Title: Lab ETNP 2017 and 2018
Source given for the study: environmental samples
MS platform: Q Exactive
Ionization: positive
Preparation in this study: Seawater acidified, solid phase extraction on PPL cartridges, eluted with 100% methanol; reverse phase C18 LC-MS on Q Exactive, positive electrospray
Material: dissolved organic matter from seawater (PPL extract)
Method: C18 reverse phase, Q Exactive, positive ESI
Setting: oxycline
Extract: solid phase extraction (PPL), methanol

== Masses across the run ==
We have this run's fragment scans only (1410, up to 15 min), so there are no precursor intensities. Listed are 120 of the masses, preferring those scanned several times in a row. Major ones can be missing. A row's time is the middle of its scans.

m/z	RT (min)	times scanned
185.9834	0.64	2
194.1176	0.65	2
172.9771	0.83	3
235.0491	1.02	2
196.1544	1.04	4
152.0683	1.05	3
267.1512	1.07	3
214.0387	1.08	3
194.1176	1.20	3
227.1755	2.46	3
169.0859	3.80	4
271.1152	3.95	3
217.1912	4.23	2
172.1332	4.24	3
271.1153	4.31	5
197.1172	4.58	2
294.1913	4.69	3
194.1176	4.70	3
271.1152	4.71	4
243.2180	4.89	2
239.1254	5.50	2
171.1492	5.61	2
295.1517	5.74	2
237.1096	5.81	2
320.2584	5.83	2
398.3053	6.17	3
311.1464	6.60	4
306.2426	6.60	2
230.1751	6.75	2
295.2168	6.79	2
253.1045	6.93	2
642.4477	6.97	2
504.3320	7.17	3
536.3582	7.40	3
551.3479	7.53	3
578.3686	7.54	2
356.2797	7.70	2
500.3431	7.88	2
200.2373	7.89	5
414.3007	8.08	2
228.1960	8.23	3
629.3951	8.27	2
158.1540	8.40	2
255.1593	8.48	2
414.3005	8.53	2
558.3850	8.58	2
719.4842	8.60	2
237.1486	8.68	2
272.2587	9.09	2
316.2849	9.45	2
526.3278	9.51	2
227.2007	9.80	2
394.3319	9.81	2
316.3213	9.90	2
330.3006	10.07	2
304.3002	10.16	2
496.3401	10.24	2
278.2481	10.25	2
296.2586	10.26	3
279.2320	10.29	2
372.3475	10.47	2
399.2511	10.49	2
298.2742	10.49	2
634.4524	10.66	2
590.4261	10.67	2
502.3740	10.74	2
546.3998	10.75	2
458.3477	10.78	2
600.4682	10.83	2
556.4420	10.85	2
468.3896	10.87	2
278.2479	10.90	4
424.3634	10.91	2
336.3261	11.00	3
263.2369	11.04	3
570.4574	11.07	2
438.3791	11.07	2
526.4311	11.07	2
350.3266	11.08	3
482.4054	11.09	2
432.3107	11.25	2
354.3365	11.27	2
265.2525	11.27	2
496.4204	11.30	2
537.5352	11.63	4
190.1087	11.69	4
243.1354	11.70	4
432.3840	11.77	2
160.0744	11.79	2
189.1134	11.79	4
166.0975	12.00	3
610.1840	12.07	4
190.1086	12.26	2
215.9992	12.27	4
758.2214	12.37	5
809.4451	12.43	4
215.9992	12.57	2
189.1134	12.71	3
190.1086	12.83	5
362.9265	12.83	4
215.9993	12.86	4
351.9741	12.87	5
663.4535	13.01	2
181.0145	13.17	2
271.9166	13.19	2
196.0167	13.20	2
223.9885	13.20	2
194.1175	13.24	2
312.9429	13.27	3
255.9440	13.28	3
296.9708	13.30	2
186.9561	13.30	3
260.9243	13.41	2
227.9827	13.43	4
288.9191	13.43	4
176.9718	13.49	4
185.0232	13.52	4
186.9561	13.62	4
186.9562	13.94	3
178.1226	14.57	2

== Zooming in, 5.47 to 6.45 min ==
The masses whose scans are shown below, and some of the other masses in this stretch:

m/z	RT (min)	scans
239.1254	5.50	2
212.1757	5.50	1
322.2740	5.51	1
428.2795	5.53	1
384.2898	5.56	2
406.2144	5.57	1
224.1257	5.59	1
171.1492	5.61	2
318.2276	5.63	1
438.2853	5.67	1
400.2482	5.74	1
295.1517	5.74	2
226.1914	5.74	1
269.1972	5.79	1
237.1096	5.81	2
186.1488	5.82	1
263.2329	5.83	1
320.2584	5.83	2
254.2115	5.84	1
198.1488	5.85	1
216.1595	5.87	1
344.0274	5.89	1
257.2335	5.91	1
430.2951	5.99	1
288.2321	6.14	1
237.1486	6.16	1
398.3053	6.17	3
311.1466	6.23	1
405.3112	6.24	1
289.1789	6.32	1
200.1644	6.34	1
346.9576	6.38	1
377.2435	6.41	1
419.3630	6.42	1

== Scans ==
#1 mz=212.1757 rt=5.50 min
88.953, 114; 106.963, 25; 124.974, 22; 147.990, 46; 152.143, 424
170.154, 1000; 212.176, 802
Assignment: C11H22N3O+; most likely C11H21N3O as [M+H]+. No structure assigned.
Assigned peaks: 152.143 C10H18N+; 170.154 C10H20NO+; 212.176 C11H22N3O+ precursor

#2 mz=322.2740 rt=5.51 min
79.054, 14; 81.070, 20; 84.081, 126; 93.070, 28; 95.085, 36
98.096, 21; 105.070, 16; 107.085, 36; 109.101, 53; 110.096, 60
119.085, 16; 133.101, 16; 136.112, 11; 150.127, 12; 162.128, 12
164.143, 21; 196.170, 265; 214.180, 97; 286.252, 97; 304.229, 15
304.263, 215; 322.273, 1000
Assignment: C20H36NO2+; most likely C20H35NO2 as [M+H]+. No structure assigned.
Candidates for C20H35NO2 [M+H]+, with the chance of each: 0.35 CCC(O)C(C)=CCC(C)C=C1CN2CCCCC2C(C)(O)C1; 0.06 CC(=CCC(C)C=C1CN2CCCCC2C(C)(O)C1)CC(C)O; 0.03 CC1CC(O)CC(C)C1CC1=NC(C2CCCCC2)C(O)CC1; 0.56 none of these
Assigned peaks: 79.054 C6H7+; 81.070 C6H9+; 84.081 C5H10N+; 93.070 C7H9+; 95.085 C7H11+; 98.096 C6H12N+; 105.070 C8H9+; 107.085 C8H11+; 109.101 C8H13+; 110.096 C7H12N+; 119.085 C9H11+; 133.101 C10H13+; 136.112 C9H14N+; 150.127 C10H16N+; 162.128 C11H16N+; 164.143 C11H18N+; 196.170 C12H22NO+; 214.180 C12H24NO2+; 286.252 C20H32N+; 304.263 C20H34NO+; 322.273 C20H36NO2+ precursor

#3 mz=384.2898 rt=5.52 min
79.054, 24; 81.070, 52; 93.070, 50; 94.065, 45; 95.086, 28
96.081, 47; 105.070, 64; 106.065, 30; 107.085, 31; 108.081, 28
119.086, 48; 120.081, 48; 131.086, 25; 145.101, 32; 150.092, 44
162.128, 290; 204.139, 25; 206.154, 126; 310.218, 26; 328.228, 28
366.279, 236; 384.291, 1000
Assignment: Composition C25H38NO2+; not identified further.
Assigned peaks: 79.054 C6H7+; 81.070 C6H9+; 93.070 C7H9+; 94.065 C6H8N+; 95.086 C7H11+; 96.081 C6H10N+; 105.070 C8H9+; 106.065 C7H8N+; 107.085 C8H11+; 108.081 C7H10N+; 119.086 C9H11+; 120.081 C8H10N+; 131.086 C10H11+; 145.101 C11H13+; 150.092 C9H12NO+; 162.128 C11H16N+; 204.139 C13H18NO+; 206.154 C13H20NO+; 328.228 C21H30NO2+; 366.279 C25H36NO+; 384.291 C25H38NO2+ precursor

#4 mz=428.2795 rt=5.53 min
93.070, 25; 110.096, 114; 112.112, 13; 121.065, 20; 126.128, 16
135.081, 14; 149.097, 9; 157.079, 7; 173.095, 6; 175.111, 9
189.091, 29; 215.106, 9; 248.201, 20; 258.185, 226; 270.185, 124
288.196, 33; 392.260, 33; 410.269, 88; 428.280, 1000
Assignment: Composition C26H38NO4+; not identified further.
Assigned peaks: 93.070 C7H9+; 110.096 C7H12N+; 112.112 C7H14N+; 121.065 C8H9O+; 126.128 C8H16N+; 135.081 C9H11O+; 149.097 C10H13O+; 175.111 C12H15O+; 189.091 C12H13O2+; 215.106 C14H15O2+; 248.201 C16H26NO+; 258.185 C17H24NO+; 270.185 C18H24NO+; 288.196 C18H26NO2+; 392.260 C26H34NO2+; 410.269 C26H36NO3+; 428.280 C26H38NO4+ precursor

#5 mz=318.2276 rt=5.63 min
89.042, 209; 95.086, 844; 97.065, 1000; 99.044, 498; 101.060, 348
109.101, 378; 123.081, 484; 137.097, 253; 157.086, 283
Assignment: Best ion formula, uncertain: C16H32NO5+.
Assigned peaks: 95.086 C7H11+; 97.065 C6H9O+; 99.044 C5H7O2+; 101.060 C5H9O2+; 109.101 C8H13+; 123.081 C8H11O+; 137.097 C9H13O+; 157.086 C8H13O3+

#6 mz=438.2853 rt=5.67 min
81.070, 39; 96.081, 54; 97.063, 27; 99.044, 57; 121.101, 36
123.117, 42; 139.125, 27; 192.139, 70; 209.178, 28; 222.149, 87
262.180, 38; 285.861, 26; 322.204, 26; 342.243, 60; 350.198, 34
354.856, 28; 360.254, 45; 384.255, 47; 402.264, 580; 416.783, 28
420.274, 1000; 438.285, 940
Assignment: Composition C24H40NO6+; not identified further.
Assigned peaks: 96.081 C6H10N+; 99.044 C5H7O2+; 123.117 C9H15+; 192.139 C12H18NO+; 222.149 C13H20NO2+; 342.243 C22H32NO2+; 360.254 C22H34NO3+; 402.264 C24H36NO4+; 420.274 C24H38NO5+; 438.285 C24H40NO6+ precursor

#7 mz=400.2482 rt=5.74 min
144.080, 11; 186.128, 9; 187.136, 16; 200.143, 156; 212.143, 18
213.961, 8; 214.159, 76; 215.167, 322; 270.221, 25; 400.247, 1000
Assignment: Best ion formula, uncertain: C24H34NO4+.
Assigned peaks: 200.143 C14H18N+; 212.143 C15H18N+; 214.159 C15H20N+; 215.167 C15H21N+•; 270.221 C19H28N+; 400.247 C24H34NO4+ precursor

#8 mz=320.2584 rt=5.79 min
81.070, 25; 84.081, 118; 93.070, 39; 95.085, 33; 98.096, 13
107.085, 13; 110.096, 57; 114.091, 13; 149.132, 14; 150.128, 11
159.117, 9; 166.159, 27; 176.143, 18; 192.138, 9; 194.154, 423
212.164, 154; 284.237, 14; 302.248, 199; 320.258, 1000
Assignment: C20H34NO2+; most likely C20H33NO2 as [M+H]+. No structure assigned.
Assigned peaks: 81.070 C6H9+; 84.081 C5H10N+; 93.070 C7H9+; 95.085 C7H11+; 110.096 C7H12N+; 166.159 C11H20N+; 176.143 C12H18N+; 194.154 C12H20NO+; 212.164 C12H22NO2+; 302.248 C20H32NO+; 320.258 C20H34NO2+ precursor

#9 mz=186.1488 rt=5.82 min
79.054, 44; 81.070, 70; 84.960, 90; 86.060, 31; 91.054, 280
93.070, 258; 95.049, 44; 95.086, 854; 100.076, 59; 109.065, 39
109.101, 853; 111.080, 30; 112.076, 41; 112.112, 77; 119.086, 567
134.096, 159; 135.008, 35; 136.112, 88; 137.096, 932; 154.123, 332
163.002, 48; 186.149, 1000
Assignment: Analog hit: gabapentin | NCC1(CC(=O)O)CCCCC1 | [M+H]+ | delta +14.0157 | +CH2. 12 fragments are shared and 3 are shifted. Formula C10H19NO2, [M+H]+. The link is tentative.
Assigned peaks: 79.054 C6H7+; 81.070 C6H9+; 91.054 C7H7+; 93.070 C7H9+; 95.086 C7H11+; 109.101 C8H13+; 112.112 C7H14N+; 119.086 C9H11+; 136.112 C9H14N+; 137.096 C9H13O+; 154.123 C9H16NO+; 186.149 C10H20NO2+ precursor

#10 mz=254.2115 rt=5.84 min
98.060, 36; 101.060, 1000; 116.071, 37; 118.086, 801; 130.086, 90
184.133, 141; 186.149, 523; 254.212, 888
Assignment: Composition C15H28NO2+; not identified further.
Assigned peaks: 101.060 C5H9O2+; 118.086 C5H12NO2+; 130.086 C6H12NO2+; 184.133 C10H18NO2+; 186.149 C10H20NO2+; 254.212 C15H28NO2+ precursor

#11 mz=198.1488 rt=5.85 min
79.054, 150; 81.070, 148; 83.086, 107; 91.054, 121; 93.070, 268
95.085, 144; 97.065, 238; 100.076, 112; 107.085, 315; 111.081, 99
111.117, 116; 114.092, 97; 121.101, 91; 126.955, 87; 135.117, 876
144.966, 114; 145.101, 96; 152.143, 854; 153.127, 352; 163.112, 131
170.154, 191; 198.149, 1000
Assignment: Composition C11H20NO2+; not identified further.
Assigned peaks: 79.054 C6H7+; 81.070 C6H9+; 83.086 C6H11+; 91.054 C7H7+; 93.070 C7H9+; 95.085 C7H11+; 97.065 C6H9O+; 100.076 C5H10NO+; 107.085 C8H11+; 111.081 C7H11O+; 111.117 C8H15+; 114.092 C6H12NO+; 121.101 C9H13+; 135.117 C10H15+; 145.101 C11H13+; 152.143 C10H18N+; 153.127 C10H17O+; 163.112 C11H15O+; 170.154 C10H20NO+; 198.149 C11H20NO2+ precursor

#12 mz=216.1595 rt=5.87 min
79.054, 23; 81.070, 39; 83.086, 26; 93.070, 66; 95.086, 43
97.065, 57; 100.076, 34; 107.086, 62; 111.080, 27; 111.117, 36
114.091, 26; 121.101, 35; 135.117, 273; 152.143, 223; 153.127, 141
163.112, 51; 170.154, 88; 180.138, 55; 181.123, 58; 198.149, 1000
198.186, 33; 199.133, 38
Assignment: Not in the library, but it fragments like a known compound (CCCC(C)CC(CN)CC(=O)O) offset by +27.9949 = +CO. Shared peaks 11, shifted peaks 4. Ion C11H22NO3+, neutral C11H21NO3. The scaffold is a hypothesis.
Assigned peaks: 79.054 C6H7+; 81.070 C6H9+; 83.086 C6H11+; 93.070 C7H9+; 95.086 C7H11+; 97.065 C6H9O+; 100.076 C5H10NO+; 107.086 C8H11+; 111.080 C7H11O+; 111.117 C8H15+; 135.117 C10H15+; 152.143 C10H18N+; 153.127 C10H17O+; 163.112 C11H15O+; 170.154 C10H20NO+; 180.138 C11H18NO+; 181.123 C11H17O2+; 198.149 C11H20NO2+; 199.133 C11H19O3+

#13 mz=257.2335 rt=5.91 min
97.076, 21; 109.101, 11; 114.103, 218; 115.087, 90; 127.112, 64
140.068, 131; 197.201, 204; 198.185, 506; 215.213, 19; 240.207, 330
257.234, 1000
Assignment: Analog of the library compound (CCCCCCCCCC(=O)NCCCCN=C(N)N); mass difference -28.0313, -C2H4. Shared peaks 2, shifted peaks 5. Ion C13H29N4O+, neutral C13H28N4O. Suggests C2H4 fewer (chain two carbons shorter).
Assigned peaks: 114.103 C5H12N3+; 115.087 C5H11N2O+; 127.112 C8H15O+; 197.201 C12H25N2+; 198.185 C12H24NO+; 240.207 C13H26N3O+; 257.234 C13H29N4O+ precursor

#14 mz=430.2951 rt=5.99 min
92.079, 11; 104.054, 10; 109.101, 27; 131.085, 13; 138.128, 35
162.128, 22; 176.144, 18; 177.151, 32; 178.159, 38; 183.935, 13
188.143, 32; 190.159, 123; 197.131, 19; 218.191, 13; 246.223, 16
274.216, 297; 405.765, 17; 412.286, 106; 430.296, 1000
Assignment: Composition C26H40NO4+; not identified further.
Assigned peaks: 109.101 C8H13+; 131.085 C10H11+; 138.128 C9H16N+; 162.128 C11H16N+; 176.144 C12H18N+; 177.151 C12H19N+•; 178.159 C12H20N+; 188.143 C13H18N+; 190.159 C13H20N+; 218.191 C15H24N+; 246.223 C17H28N+; 274.216 C18H28NO+; 412.286 C26H38NO3+; 430.296 C26H40NO4+ precursor

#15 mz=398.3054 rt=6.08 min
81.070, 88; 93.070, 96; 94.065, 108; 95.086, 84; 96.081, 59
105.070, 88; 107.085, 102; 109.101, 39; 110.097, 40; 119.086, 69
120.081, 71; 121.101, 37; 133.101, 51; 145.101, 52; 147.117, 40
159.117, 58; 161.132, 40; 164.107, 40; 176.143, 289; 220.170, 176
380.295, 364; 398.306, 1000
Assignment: Composition C26H40NO2+; not identified further.
Assigned peaks: 81.070 C6H9+; 93.070 C7H9+; 94.065 C6H8N+; 95.086 C7H11+; 96.081 C6H10N+; 105.070 C8H9+; 107.085 C8H11+; 109.101 C8H13+; 110.097 C7H12N+; 119.086 C9H11+; 120.081 C8H10N+; 121.101 C9H13+; 133.101 C10H13+; 145.101 C11H13+; 147.117 C11H15+; 159.117 C12H15+; 161.132 C12H17+; 164.107 C10H14NO+; 176.143 C12H18N+; 220.170 C14H22NO+; 380.295 C26H38NO+; 398.306 C26H40NO2+ precursor

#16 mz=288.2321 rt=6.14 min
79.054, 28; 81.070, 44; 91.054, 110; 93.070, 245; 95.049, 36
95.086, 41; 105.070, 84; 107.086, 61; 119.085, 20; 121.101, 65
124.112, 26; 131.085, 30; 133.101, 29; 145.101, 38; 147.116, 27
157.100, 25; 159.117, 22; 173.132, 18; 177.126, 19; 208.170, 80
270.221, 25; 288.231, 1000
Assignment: Composition C19H30NO+; not identified further.
Assigned peaks: 79.054 C6H7+; 81.070 C6H9+; 91.054 C7H7+; 93.070 C7H9+; 95.049 C6H7O+; 95.086 C7H11+; 105.070 C8H9+; 107.086 C8H11+; 119.085 C9H11+; 121.101 C9H13+; 124.112 C8H14N+; 131.085 C10H11+; 133.101 C10H13+; 145.101 C11H13+; 147.116 C11H15+; 157.100 C12H13+; 159.117 C12H15+; 173.132 C13H17+; 208.170 C13H22NO+; 270.221 C19H28N+; 288.231 C19H30NO+ precursor

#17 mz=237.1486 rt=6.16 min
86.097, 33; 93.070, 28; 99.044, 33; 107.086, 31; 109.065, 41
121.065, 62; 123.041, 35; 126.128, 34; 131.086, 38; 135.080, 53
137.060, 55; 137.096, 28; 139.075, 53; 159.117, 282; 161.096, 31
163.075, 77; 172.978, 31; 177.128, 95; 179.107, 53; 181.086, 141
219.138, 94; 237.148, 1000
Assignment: Formula only (level 4): ion C14H21O3+; adduct uncertain.
Assigned peaks: 93.070 C7H9+; 99.044 C5H7O2+; 107.086 C8H11+; 109.065 C7H9O+; 121.065 C8H9O+; 131.086 C10H11+; 135.080 C9H11O+; 137.060 C8H9O2+; 137.096 C9H13O+; 139.075 C8H11O2+; 159.117 C12H15+; 161.096 C11H13O+; 163.075 C10H11O2+; 177.128 C12H17O+; 179.107 C11H15O2+; 181.086 C10H13O3+; 219.138 C14H19O2+; 237.148 C14H21O3+ precursor

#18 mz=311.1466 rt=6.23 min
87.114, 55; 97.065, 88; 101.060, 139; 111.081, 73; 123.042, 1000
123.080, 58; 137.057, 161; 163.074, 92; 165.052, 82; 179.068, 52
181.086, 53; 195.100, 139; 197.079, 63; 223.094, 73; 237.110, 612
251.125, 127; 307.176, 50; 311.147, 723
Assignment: C14H24NaO6+; most likely C14H24O6 as [M+Na]+. No structure assigned.
Assigned peaks: 97.065 C6H9O+; 101.060 C5H9O2+; 111.081 C7H11O+; 123.042 C5H8NaO2+; 123.080 C8H11O+; 137.057 C6H10NaO2+; 163.074 C8H12NaO2+; 165.052 C7H10NaO3+; 179.068 C8H12NaO3+; 181.086 C10H13O3+; 195.100 C9H16NaO3+; 197.079 C8H14NaO4+; 223.094 C10H16NaO4+; 237.110 C11H18NaO4+; 251.125 C12H20NaO4+; 311.147 C14H24NaO6+ precursor

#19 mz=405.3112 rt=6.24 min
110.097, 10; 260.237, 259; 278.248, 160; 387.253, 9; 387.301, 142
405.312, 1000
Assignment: Composition C24H41N2O3+; not identified further.
Assigned peaks: 260.237 C18H30N+; 278.248 C18H32NO+; 387.301 C24H39N2O2+; 405.312 C24H41N2O3+ precursor

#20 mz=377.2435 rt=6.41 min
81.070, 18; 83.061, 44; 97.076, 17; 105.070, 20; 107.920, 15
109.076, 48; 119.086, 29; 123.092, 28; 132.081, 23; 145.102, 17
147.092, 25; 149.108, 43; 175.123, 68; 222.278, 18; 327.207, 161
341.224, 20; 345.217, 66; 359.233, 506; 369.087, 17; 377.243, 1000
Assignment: C21H33N2O4+; most likely C21H32N2O4 as [M+H]+. No structure assigned.
Assigned peaks: 83.061 C4H7N2+; 109.076 C6H9N2+; 119.086 C9H11+; 123.092 C7H11N2+; 132.081 C9H10N+; 147.092 C9H11N2+; 149.108 C9H13N2+; 175.123 C11H15N2+; 327.207 C20H27N2O2+; 345.217 C20H29N2O3+; 359.233 C21H31N2O3+; 377.243 C21H33N2O4+ precursor

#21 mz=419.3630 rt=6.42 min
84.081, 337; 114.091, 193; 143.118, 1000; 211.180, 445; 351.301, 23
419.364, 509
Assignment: C26H47N2O2+; most likely C26H46N2O2 as [M+H]+. No structure assigned.
Assigned peaks: 84.081 C5H10N+; 114.091 C6H12NO+; 143.118 C7H15N2O+; 211.180 C12H23N2O+; 419.364 C26H47N2O2+ precursor

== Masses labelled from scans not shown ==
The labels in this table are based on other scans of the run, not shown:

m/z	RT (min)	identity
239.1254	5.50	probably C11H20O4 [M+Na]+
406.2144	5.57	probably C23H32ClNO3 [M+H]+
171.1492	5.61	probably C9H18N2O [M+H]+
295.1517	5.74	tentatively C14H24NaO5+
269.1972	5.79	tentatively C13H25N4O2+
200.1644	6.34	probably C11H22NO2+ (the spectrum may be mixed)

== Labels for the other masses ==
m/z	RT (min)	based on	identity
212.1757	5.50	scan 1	probably C11H21N3O [M+H]+
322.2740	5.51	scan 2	probably C20H35NO2 [M+H]+
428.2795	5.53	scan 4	C26H38NO4+
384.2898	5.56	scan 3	C25H38NO2+
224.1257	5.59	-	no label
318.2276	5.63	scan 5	tentatively C16H32NO5+
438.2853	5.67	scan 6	C24H40NO6+
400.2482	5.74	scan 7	tentatively C24H34NO4+
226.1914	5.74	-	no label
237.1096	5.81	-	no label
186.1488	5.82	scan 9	probably C10H19NO2 [M+H]+
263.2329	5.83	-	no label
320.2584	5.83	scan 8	probably C20H33NO2 [M+H]+
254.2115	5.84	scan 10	C15H28NO2+
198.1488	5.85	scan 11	C11H20NO2+
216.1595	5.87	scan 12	C11H22NO3+
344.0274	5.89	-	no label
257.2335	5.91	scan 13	C13H29N4O+
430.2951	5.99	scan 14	C26H40NO4+
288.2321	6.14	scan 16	C19H30NO+
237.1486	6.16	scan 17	C14H21O3+
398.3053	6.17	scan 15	C26H40NO2+
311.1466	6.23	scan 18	probably C14H24O6 [M+Na]+
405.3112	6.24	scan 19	C24H41N2O3+
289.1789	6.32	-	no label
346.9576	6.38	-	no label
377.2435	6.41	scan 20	probably C21H32N2O4 [M+H]+
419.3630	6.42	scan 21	probably C26H46N2O2 [M+H]+